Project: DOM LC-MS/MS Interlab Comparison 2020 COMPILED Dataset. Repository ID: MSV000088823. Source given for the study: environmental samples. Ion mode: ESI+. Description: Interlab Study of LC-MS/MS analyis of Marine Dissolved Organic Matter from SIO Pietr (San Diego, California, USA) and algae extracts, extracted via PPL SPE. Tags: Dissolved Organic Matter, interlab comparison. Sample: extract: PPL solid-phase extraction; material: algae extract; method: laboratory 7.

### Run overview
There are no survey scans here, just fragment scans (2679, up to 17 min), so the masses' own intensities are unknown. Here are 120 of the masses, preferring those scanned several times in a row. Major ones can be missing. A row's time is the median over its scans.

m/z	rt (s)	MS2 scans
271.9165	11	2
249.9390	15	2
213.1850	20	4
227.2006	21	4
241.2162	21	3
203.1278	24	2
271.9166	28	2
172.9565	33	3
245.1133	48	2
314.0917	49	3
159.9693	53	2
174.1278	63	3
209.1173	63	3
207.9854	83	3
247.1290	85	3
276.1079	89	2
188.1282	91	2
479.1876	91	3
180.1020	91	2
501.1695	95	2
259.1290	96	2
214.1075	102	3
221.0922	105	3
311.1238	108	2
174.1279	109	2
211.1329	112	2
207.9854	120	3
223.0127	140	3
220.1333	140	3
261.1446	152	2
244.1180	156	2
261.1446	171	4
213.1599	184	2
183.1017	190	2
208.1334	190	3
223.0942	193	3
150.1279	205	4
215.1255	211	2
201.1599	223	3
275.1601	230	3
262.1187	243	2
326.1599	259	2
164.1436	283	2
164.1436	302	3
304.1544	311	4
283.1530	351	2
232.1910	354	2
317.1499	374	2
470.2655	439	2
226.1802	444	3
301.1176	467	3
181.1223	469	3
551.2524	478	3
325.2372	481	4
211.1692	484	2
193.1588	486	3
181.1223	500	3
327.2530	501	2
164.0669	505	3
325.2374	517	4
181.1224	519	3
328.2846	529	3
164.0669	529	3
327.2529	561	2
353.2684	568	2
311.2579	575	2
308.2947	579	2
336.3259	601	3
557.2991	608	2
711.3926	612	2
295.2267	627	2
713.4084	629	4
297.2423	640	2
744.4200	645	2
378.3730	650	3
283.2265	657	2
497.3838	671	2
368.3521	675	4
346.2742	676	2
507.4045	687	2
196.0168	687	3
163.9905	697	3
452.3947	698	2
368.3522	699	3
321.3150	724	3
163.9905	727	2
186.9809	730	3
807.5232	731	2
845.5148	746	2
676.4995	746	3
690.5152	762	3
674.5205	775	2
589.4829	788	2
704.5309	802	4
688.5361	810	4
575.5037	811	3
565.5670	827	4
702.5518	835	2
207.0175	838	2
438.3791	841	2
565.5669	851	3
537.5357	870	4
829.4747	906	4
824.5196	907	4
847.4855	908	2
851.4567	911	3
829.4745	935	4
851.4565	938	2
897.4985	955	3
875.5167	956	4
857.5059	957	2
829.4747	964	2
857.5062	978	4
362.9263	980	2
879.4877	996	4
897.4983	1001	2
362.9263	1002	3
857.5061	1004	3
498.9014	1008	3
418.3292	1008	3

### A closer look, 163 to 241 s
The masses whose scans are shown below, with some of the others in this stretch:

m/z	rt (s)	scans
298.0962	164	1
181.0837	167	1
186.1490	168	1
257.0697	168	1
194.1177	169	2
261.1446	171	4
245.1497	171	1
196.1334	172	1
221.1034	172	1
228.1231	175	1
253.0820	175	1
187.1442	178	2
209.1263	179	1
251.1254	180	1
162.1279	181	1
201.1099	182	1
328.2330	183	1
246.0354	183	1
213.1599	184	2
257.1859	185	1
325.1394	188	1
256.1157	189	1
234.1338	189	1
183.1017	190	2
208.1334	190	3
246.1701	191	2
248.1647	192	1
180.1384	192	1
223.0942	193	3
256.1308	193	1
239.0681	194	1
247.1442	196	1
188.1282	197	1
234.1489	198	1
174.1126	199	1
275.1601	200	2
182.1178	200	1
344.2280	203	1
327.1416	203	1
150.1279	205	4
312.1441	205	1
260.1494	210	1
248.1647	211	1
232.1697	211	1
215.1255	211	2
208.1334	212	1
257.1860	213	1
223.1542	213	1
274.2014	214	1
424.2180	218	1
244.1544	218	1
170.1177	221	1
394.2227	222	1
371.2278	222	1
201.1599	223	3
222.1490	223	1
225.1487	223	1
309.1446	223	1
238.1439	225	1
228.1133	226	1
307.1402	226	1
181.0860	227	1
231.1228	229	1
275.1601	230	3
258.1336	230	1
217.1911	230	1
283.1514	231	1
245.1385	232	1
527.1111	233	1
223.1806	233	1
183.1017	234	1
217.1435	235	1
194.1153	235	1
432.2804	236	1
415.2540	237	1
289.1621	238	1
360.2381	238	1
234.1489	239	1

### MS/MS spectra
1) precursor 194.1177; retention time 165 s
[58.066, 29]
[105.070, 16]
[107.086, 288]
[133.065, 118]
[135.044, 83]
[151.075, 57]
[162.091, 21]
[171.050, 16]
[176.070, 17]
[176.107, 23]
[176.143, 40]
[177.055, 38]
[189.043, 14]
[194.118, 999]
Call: Ion formula C11H16NO2+; adduct and structure open.
Peaks:
58.066 = C3H8N+
105.070 = C8H9+ loss of C3H7NO2
107.086 = C8H11+ loss of C3H5NO2
133.065 = C9H9O+ loss of C2H7NO
135.044 = C8H7O2+ loss of C3H9N
151.075 = C9H11O2+ loss of C2H5N
162.091 = C10H12NO+ loss of CH4O
176.107 = C11H14NO+ loss of H2O
194.118 = C11H16NO2+ (precursor)

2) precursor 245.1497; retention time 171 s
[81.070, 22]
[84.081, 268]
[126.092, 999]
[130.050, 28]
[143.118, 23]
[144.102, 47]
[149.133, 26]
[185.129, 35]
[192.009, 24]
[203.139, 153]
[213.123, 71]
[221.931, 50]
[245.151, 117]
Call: Ion C11H21N2O4+, likely [M+H]+ of C11H20N2O4; structure open.
Structure candidates for C11H20N2O4 [M+H]+, most likely first:
methyl (2S)-2,6-diacetamidohexanoate, COC(=O)C(CCCCNC(C)=O)NC(C)=O (in silico) (0.15)
none of these (0.85)
Peaks:
84.081 = C5H10N+
126.092 = C7H12NO+
144.102 = C7H14NO2+
203.139 = C9H19N2O3+ loss of C2H2O
213.123 = C10H17N2O3+ loss of CH4O
245.151 = C11H21N2O4+ (precursor)

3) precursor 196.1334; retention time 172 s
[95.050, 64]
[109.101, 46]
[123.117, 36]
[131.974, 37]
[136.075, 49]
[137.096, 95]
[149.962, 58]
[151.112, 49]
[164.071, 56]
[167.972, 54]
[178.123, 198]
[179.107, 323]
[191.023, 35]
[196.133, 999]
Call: Ion formula C11H18NO2+; adduct and structure open.
Peaks:
95.050 = C6H7O+
109.101 = C8H13+ loss of C3H5NO2
123.117 = C9H15+ loss of C2H3NO2
136.075 = C8H10NO+ loss of C3H8O
137.096 = C9H13O+ loss of C2H5NO
151.112 = C10H15O+ loss of CH3NO
178.123 = C11H16NO+ loss of H2O
179.107 = C11H15O2+ loss of NH3
196.133 = C11H18NO2+ (precursor)

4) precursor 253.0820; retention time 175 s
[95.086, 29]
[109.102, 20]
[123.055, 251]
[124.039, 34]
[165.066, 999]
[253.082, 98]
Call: Ion formula C11H13N2O5+; adduct and structure open.
Peaks:
123.055 = C6H7N2O+
165.066 = C8H9N2O2+ loss of C3H4O3
253.082 = C11H13N2O5+ (precursor)

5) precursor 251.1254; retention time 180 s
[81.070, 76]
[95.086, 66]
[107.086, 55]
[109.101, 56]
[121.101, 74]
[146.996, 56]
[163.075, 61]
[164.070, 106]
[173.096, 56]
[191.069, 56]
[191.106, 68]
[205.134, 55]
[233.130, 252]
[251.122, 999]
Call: By mass alone: 121.101 C9H13+, 109.101 C8H13+, 107.086 C8H11+, 95.086 C7H11+, 81.070 C6H9+.

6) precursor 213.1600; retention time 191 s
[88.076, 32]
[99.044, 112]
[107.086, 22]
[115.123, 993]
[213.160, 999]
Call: Ion formula C11H21N2O2+; adduct and structure open.
Peaks:
99.044 = C5H7O2+
115.123 = C6H15N2+ loss of C5H6O2
213.160 = C11H21N2O2+ (precursor)

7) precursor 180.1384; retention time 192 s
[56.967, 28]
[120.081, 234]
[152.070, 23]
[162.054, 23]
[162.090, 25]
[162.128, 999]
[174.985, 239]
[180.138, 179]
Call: Ion formula C11H18NO+; adduct and structure open. A better scan would help confirm this.
Peaks:
120.081 = C8H10N+ loss of C3H8O
162.128 = C11H16N+ loss of H2O
180.138 = C11H18NO+ (precursor)

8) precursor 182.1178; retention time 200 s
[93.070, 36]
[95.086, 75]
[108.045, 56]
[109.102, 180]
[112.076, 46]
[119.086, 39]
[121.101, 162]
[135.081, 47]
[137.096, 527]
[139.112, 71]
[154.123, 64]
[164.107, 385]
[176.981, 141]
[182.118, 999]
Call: Ion formula C10H16NO2+; adduct and structure open.
Peaks:
93.070 = C7H9+ loss of C3H7NO2
95.086 = C7H11+ loss of C3H5NO2
108.045 = C6H6NO+ loss of C4H10O
109.102 = C8H13+ loss of C2H3NO2
112.076 = C6H10NO+ loss of C4H6O
119.086 = C9H11+ loss of CH5NO2
121.101 = C9H13+ loss of CH3NO2
135.081 = C9H11O+ loss of CH5NO
137.096 = C9H13O+ loss of CH3NO
139.112 = C9H15O+ loss of HNCO
154.123 = C9H16NO+ loss of CO
164.107 = C10H14NO+ loss of H2O
182.118 = C10H16NO2+ (precursor)

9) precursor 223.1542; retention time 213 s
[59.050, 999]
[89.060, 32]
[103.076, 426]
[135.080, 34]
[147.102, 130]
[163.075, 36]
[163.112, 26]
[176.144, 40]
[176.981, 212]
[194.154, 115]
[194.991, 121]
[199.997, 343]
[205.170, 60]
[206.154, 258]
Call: Ion C10H23O5+, likely [M+H]+ of C10H22O5; structure open. Class: Organooxygen compounds.
Structure candidates for C10H22O5 [M+H]+, most likely first:
Tetraglyme, COCCOCCOCCOCCOC (0.15)
none of these (0.85)
Peaks:
59.050 = C3H7O+
103.076 = C5H11O2+
147.102 = C7H15O3+ loss of C3H8O2

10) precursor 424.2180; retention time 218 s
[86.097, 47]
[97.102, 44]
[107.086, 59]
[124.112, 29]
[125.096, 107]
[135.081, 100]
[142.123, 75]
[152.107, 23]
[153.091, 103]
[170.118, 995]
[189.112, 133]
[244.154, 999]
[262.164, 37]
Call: Ion formula C18H34NO10+; adduct and structure open.
Peaks:
86.097 = C5H12N+
97.102 = C7H13+
107.086 = C8H11+
125.096 = C8H13O+
135.081 = C9H11O+
142.123 = C8H16NO+
153.091 = C9H13O2+
170.118 = C9H16NO2+
189.112 = C9H17O4+
244.154 = C12H22NO4+

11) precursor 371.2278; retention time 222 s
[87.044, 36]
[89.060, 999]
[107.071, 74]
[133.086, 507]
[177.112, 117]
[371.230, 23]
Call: Best structure, with high confidence: Octaethylene glycol, OCCOCCOCCOCCOCCOCCOCCOCCO (C16H34O9, [M+H]+).
Structure candidates for C16H34O9 [M+H]+, most likely first:
Octaethylene glycol, OCCOCCOCCOCCOCCOCCOCCOCCO (0.92)
none of these (0.08)
Peaks:
89.060 = C4H9O2+
107.071 = C4H11O3+
133.086 = C6H13O3+
177.112 = C8H17O4+
371.230 = C16H35O9+ (precursor)

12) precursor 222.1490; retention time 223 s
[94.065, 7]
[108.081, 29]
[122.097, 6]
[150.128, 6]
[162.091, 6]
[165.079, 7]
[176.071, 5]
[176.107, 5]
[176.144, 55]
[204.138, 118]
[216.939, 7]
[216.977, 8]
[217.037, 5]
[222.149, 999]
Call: Ion formula C13H20NO2+; adduct and structure open.
Peaks:
94.065 = C6H8N+
108.081 = C7H10N+
122.097 = C8H12N+
150.128 = C10H16N+ loss of C3H4O2
176.107 = C11H14NO+ loss of C2H6O
176.144 = C12H18N+ loss of CH2O2
204.138 = C13H18NO+ loss of H2O
222.149 = C13H20NO2+ (precursor)

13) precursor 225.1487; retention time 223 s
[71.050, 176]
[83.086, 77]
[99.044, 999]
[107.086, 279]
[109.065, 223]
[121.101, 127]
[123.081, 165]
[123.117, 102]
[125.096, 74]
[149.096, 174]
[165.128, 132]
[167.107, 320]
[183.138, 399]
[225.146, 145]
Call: Ion formula C13H21O3+; adduct and structure open.
Peaks:
71.050 = C4H7O+
83.086 = C6H11+
99.044 = C5H7O2+
107.086 = C8H11+
109.065 = C7H9O+
121.101 = C9H13+
123.081 = C8H11O+
123.117 = C9H15+
125.096 = C8H13O+
149.096 = C10H13O+ loss of C3H8O2
165.128 = C11H17O+ loss of C2H4O2
167.107 = C10H15O2+ loss of C3H6O
183.138 = C11H19O2+ loss of C2H2O

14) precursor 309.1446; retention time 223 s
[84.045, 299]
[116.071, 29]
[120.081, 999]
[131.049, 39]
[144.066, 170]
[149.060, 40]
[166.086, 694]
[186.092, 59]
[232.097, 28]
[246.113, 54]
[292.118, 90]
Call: Ion C15H21N2O5+, likely [M+H]+ of C15H20N2O5; structure open.
Structure candidates for C15H20N2O5 [M+H]+, most likely first:
COC(=O)C(N)CCC(=O)NC(Cc1ccccc1)C(=O)O (in silico) (0.16)
none of these (0.84)
Peaks:
84.045 = C4H6NO+
120.081 = C8H10N+
144.066 = C6H10NO3+
166.086 = C9H12NO2+
186.092 = C12H12NO+
246.113 = C14H16NO3+ loss of CH5NO2
292.118 = C15H18NO5+ loss of NH3

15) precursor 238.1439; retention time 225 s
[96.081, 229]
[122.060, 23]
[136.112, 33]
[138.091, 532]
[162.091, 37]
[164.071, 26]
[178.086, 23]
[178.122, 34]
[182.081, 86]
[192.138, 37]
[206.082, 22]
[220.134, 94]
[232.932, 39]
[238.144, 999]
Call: Ion formula C13H20NO3+; adduct and structure open.
Peaks:
96.081 = C6H10N+
122.060 = C7H8NO+
136.112 = C9H14N+
138.091 = C8H12NO+
162.091 = C10H12NO+ loss of C3H8O2
164.071 = C9H10NO2+ loss of C4H10O
178.086 = C10H12NO2+ loss of C3H8O
182.081 = C9H12NO3+ loss of C4H8
192.138 = C12H18NO+ loss of CH2O2
220.134 = C13H18NO2+ loss of H2O
238.144 = C13H20NO3+ (precursor)

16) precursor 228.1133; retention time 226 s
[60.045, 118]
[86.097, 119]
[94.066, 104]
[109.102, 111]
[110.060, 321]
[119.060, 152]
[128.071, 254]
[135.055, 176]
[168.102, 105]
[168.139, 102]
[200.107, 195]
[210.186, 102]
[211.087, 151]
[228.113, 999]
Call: Ion C13H14N3O+, likely [M+H]+ of C13H13N3O; structure open.

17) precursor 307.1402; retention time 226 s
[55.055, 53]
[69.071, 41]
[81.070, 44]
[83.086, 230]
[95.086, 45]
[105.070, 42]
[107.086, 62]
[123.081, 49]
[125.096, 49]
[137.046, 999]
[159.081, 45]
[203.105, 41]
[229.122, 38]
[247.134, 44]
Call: Ranked ion formulas (unconfirmed): C14H19N4O4+, score 0.54. The first would be C14H18N4O4 as [M+H]+. Under C14H19N4O4+: assigned ions: 159.081 C11H11O+, 137.046 C5H5N4O+, 125.096 C8H13O+, 123.081 C8H11O+, 107.086 C8H11+, 105.070 C8H9+, 95.086 C7H11+, 83.086 C6H11+, 81.070 C6H9+, 69.071 C5H9+, 55.055 C4H7+.

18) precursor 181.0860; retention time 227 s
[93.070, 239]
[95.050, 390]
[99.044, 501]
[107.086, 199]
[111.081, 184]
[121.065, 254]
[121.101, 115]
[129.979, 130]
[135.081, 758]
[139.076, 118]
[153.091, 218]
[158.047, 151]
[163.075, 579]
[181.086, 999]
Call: Ion formula C10H13O3+; adduct and structure open.
Peaks:
93.070 = C7H9+ loss of C3H4O3
95.050 = C6H7O+ loss of C4H6O2
99.044 = C5H7O2+ loss of C5H6O
107.086 = C8H11+ loss of C2H2O3
111.081 = C7H11O+ loss of C3H2O2
121.065 = C8H9O+ loss of C2H4O2
135.081 = C9H11O+ loss of CH2O2
139.076 = C8H11O2+ loss of C2H2O
153.091 = C9H13O2+ loss of CO
163.075 = C10H11O2+ loss of H2O
181.086 = C10H13O3+ (precursor)

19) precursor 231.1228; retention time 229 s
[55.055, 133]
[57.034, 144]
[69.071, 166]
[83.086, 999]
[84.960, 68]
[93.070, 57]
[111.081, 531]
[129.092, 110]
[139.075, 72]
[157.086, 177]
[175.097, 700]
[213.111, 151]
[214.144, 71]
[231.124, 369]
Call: Ion formula C11H19O5+; adduct and structure open.
Structure candidates for C11H18O5 [M+H]+, most likely first:
8-(oxiran-2-ylmethoxy)-8-oxooctanoic acid, O=C(O)CCCCCCC(=O)OCC1CO1 (0.24)
O=C1CCCCCCC(=O)OC(CO)CO1 (in silico) (0.03)
none of these (0.73)
Peaks:
55.055 = C4H7+
57.034 = C3H5O+
69.071 = C5H9+
83.086 = C6H11+
93.070 = C7H9+
111.081 = C7H11O+
129.092 = C7H13O2+
139.075 = C8H11O2+ loss of C3H8O3
157.086 = C8H13O3+ loss of C3H6O2
175.097 = C8H15O4+ loss of C3H4O
231.124 = C11H19O5+ (precursor)

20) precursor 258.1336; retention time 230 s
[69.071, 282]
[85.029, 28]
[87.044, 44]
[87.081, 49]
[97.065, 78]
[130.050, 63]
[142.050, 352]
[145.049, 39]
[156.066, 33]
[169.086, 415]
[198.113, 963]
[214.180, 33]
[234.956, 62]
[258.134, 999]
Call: Ion formula C12H20NO5+; adduct and structure open.
Peaks:
69.071 = C5H9+
87.044 = C4H7O2+
87.081 = C5H11O+
97.065 = C6H9O+
130.050 = C5H8NO3+
142.050 = C6H8NO3+
145.049 = C6H9O4+
169.086 = C9H13O3+ loss of C3H7NO2
198.113 = C10H16NO3+ loss of C2H4O2
258.134 = C12H20NO5+ (precursor)

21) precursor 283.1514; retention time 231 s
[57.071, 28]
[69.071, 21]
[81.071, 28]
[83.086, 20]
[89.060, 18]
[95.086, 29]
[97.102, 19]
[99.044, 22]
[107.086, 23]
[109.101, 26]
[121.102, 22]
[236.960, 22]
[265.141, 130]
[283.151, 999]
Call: Best ion formula, uncertain: C13H24NaO5+. The call may need more than this one scan.
Peaks:
57.071 = C4H9+
69.071 = C5H9+
81.071 = C6H9+
83.086 = C6H11+
89.060 = C4H9O2+
95.086 = C7H11+
97.102 = C7H13+
99.044 = C5H7O2+
107.086 = C8H11+
109.101 = C8H13+
121.102 = C9H13+
265.141 = C13H22NaO4+ loss of H2O
283.151 = C13H24NaO5+ (precursor)

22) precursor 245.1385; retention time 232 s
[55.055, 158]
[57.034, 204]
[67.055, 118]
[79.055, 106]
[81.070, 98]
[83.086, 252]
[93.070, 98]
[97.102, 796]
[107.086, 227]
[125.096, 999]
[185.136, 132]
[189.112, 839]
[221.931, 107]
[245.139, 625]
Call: Ion formula C12H21O5+; adduct and structure open.
Peaks:
55.055 = C4H7+
57.034 = C3H5O+
67.055 = C5H7+
79.055 = C6H7+
81.070 = C6H9+
83.086 = C6H11+
93.070 = C7H9+
97.102 = C7H13+
107.086 = C8H11+
125.096 = C8H13O+
189.112 = C9H17O4+ loss of C3H4O
245.139 = C12H21O5+ (precursor)

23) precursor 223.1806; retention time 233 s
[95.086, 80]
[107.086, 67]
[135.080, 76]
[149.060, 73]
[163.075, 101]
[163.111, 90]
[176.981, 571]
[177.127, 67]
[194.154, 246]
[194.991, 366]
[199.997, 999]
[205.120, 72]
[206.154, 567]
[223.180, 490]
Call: Ion formula C13H23N2O+; adduct and structure open. A better scan would help confirm this. Some main peaks are unassigned, so the spectrum may be mixed.

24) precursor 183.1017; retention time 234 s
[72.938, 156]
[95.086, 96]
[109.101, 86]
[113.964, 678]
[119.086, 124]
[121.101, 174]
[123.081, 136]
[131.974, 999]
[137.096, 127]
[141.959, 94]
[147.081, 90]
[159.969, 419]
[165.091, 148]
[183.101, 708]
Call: Ion formula C10H15O3+; adduct and structure open. A better scan would help confirm this. Some main peaks are unassigned, so the spectrum may be mixed.

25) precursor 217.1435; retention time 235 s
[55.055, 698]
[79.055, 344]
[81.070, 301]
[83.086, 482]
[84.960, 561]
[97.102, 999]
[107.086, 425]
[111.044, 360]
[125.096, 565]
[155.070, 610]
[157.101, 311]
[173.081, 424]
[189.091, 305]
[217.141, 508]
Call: A weak lead: MG 8:0;O, C11H22O5, [M+H-H2O]+.
Peaks:
55.055 = C4H7+
79.055 = C6H7+
81.070 = C6H9+
83.086 = C6H11+
97.102 = C7H13+
107.086 = C8H11+
111.044 = C6H7O2+
125.096 = C8H13O+ loss of C3H8O3
155.070 = C8H11O3+
173.081 = C8H13O4+ loss of C3H8

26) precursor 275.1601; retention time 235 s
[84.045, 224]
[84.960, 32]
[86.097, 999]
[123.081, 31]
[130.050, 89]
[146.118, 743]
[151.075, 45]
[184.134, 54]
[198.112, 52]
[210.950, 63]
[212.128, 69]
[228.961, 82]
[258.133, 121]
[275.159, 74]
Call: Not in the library, but it fragments like gamma-Glutamylleucine (CC(C)CC(NC(=O)CCC(N)C(=O)O)C(=O)O) offset by +14.0157 = +CH2. Formula C12H22N2O5, [M+H]+. Most simply one more CH2 (methylated form or homolog), position undetermined. The link is tentative.
Peaks:
84.045 = C4H6NO+
86.097 = C5H12N+
130.050 = C5H8NO3+
146.118 = C7H16NO2+
184.134 = C10H18NO2+ loss of C2H5NO3
212.128 = C11H18NO3+ loss of CH5NO2
275.159 = C12H23N2O5+ (precursor)

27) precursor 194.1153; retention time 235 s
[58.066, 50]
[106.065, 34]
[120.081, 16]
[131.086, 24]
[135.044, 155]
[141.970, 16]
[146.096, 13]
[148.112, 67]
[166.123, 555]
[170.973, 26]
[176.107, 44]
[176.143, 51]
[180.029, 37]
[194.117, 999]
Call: Ion C11H16NO2+, likely [M+H]+ of C11H15NO2; structure open.
Peaks:
58.066 = C3H8N+
106.065 = C7H8N+ loss of C4H8O2
131.086 = C10H11+ loss of CH5NO2
135.044 = C8H7O2+ loss of C3H9N
148.112 = C10H14N+ loss of CH2O2
166.123 = C10H16NO+ loss of CO
176.107 = C11H14NO+ loss of H2O
194.117 = C11H16NO2+ (precursor)

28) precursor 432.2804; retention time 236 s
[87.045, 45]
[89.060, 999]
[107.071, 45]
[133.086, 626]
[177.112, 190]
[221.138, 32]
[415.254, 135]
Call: Likely Nonaethylene glycol, OCCOCCOCCOCCOCCOCCOCCOCCOCCO (C18H38O10, [M+NH4]+).
Structure candidates for C18H38O10 [M+NH4]+, most likely first:
Nonaethylene glycol, OCCOCCOCCOCCOCCOCCOCCOCCOCCO (0.88)
none of these (0.12)
Peaks:
87.045 = C4H7O2+
89.060 = C4H9O2+
107.071 = C4H11O3+
133.086 = C6H13O3+
177.112 = C8H17O4+
415.254 = C18H39O10+ loss of NH3

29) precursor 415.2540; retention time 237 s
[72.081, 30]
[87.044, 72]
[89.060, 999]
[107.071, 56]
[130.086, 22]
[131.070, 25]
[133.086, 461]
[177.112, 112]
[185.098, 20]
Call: Appears at about the same time as scan 28, and the two masses fit one molecule, C18H38O10, as [M+NH4]+ there and [M+H]+ here. Best structure, with high confidence: Nonaethylene glycol, OCCOCCOCCOCCOCCOCCOCCOCCOCCO (C18H38O10, [M+H]+).
Structure candidates for C18H38O10 [M+H]+, most likely first:
Nonaethylene glycol, OCCOCCOCCOCCOCCOCCOCCOCCOCCO (0.92)
none of these (0.08)
Peaks:
87.044 = C4H7O2+
89.060 = C4H9O2+
107.071 = C4H11O3+
133.086 = C6H13O3+
177.112 = C8H17O4+

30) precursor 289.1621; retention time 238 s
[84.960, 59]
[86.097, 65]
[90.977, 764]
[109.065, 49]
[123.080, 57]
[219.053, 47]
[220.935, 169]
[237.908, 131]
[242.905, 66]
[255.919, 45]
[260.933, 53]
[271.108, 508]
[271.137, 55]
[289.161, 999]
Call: By mass alone: 123.080 C8H11O+, 109.065 C7H9O+, 86.097 C5H12N+.

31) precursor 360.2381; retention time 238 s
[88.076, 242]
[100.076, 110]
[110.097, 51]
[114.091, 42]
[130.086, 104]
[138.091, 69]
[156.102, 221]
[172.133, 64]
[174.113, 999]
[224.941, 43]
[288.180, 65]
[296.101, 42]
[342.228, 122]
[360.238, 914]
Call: Ion C18H34NO6+, likely [M+H]+ of C18H33NO6; structure open.
Peaks:
88.076 = C4H10NO+
100.076 = C5H10NO+
110.097 = C7H12N+
114.091 = C6H12NO+
130.086 = C6H12NO2+
138.091 = C8H12NO+
156.102 = C8H14NO2+
172.133 = C9H18NO2+
174.113 = C8H16NO3+
288.180 = C14H26NO5+ loss of C4H8O
342.228 = C18H32NO5+ loss of H2O
360.238 = C18H34NO6+ (precursor)

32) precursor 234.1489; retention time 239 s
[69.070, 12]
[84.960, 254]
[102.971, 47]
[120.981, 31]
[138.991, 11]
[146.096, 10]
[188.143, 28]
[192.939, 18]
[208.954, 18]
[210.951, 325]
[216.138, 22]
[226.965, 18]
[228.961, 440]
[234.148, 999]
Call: Reads as inorganic or metal-containing ion.

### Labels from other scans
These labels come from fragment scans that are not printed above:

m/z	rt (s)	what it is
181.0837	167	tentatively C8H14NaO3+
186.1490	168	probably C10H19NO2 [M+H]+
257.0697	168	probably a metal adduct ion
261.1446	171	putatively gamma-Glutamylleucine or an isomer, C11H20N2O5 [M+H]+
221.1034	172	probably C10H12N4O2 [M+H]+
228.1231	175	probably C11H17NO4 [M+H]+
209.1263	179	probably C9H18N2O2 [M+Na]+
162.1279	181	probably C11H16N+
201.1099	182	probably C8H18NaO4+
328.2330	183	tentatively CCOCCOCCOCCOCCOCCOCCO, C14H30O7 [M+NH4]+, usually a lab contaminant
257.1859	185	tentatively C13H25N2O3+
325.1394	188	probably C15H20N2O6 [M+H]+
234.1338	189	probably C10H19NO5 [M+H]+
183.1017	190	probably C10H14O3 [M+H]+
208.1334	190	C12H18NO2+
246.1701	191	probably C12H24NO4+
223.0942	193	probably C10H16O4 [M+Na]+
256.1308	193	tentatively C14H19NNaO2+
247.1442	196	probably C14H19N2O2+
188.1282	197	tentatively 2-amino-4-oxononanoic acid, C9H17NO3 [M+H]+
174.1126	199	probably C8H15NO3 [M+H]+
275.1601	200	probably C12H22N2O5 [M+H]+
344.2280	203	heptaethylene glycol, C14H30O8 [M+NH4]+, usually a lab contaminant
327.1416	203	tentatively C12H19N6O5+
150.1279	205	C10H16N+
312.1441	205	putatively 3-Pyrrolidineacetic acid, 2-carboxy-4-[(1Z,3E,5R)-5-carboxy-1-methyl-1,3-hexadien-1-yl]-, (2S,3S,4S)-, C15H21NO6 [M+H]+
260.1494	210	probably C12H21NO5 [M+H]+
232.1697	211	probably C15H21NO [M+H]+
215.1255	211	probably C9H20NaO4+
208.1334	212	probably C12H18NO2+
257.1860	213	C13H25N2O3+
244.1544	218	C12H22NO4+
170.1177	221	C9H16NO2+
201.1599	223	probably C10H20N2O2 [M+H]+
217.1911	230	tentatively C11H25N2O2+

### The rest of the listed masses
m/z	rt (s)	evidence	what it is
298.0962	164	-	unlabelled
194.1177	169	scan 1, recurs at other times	C11H16NO2+ (perhaps background, or a peak's tail)
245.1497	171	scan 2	probably C11H20N2O4 [M+H]+
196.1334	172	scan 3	C11H18NO2+
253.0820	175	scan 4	C11H13N2O5+
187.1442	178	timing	probably [M+H]+ of the molecule that gives 209.1263 (C9H18N2O2)
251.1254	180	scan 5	unlabelled
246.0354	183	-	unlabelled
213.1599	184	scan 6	C11H21N2O2+
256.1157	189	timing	probably [M+Na]+ of the molecule that gives 234.1338 (C10H19NO5)
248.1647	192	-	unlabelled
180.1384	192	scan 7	probably C11H18NO+
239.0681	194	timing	probably [M+K]+ of the molecule that gives 223.0942 (C10H16O4)
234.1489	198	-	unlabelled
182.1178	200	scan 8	C10H16NO2+
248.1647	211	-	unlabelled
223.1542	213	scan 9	probably C10H22O5 [M+H]+
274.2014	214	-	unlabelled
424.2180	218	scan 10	C18H34NO10+
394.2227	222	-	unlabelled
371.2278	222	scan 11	Octaethylene glycol, C16H34O9 [M+H]+, usually a lab contaminant
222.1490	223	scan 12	C13H20NO2+
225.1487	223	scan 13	C13H21O3+
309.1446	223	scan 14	probably C15H20N2O5 [M+H]+
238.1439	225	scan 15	C13H20NO3+
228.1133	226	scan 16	probably C13H13N3O [M+H]+
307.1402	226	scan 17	unlabelled
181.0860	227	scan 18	C10H13O3+
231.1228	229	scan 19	C11H19O5+
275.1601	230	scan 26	probably C12H22N2O5 [M+H]+
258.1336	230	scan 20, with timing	probably [M+H-NH3]+ of the molecule that gives 275.1601 (C12H22N2O5)
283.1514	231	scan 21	tentatively C13H24NaO5+
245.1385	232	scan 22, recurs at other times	C12H21O5+ (perhaps background, or a peak's tail)
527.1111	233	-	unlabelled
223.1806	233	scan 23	probably C13H23N2O+ (the spectrum may be mixed)
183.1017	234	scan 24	probably C10H15O3+ (the spectrum may be mixed)
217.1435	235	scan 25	tentatively MG 8:0;O, C11H22O5 [M+H-H2O]+
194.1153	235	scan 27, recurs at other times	probably C11H15NO2 [M+H]+ (perhaps background, or a peak's tail)
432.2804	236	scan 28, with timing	probably [M+NH4]+ of the molecule that gives 415.2540 (Nonaethylene glycol), usually a lab contaminant
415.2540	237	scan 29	Nonaethylene glycol, C18H38O10 [M+H]+, usually a lab contaminant
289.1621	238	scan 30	unlabelled
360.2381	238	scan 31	probably C18H33NO6 [M+H]+
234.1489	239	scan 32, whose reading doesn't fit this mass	unlabelled

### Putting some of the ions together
- At 179 s, 2 masses probably come from one molecule, C9H18N2O2: 209.1263 [M+Na]+ and 187.1442 [M+H]+.
- At 189 s, 2 masses probably come from one molecule, C10H19NO5: 234.1338 [M+H]+ and 256.1157 [M+Na]+.
- At 193 s, 2 masses probably come from one molecule, C10H16O4: 223.0942 [M+Na]+ and 239.0681 [M+K]+.
- At 230 s, 2 masses probably come from one molecule, C12H22N2O5: 275.1601 [M+H]+ and 258.1336 [M+H-NH3]+.
- At 237 s, 2 masses probably come from one molecule, Nonaethylene glycol (C18H38O10), usually a lab contaminant: 415.2540 [M+H]+ and 432.2804 [M+NH4]+.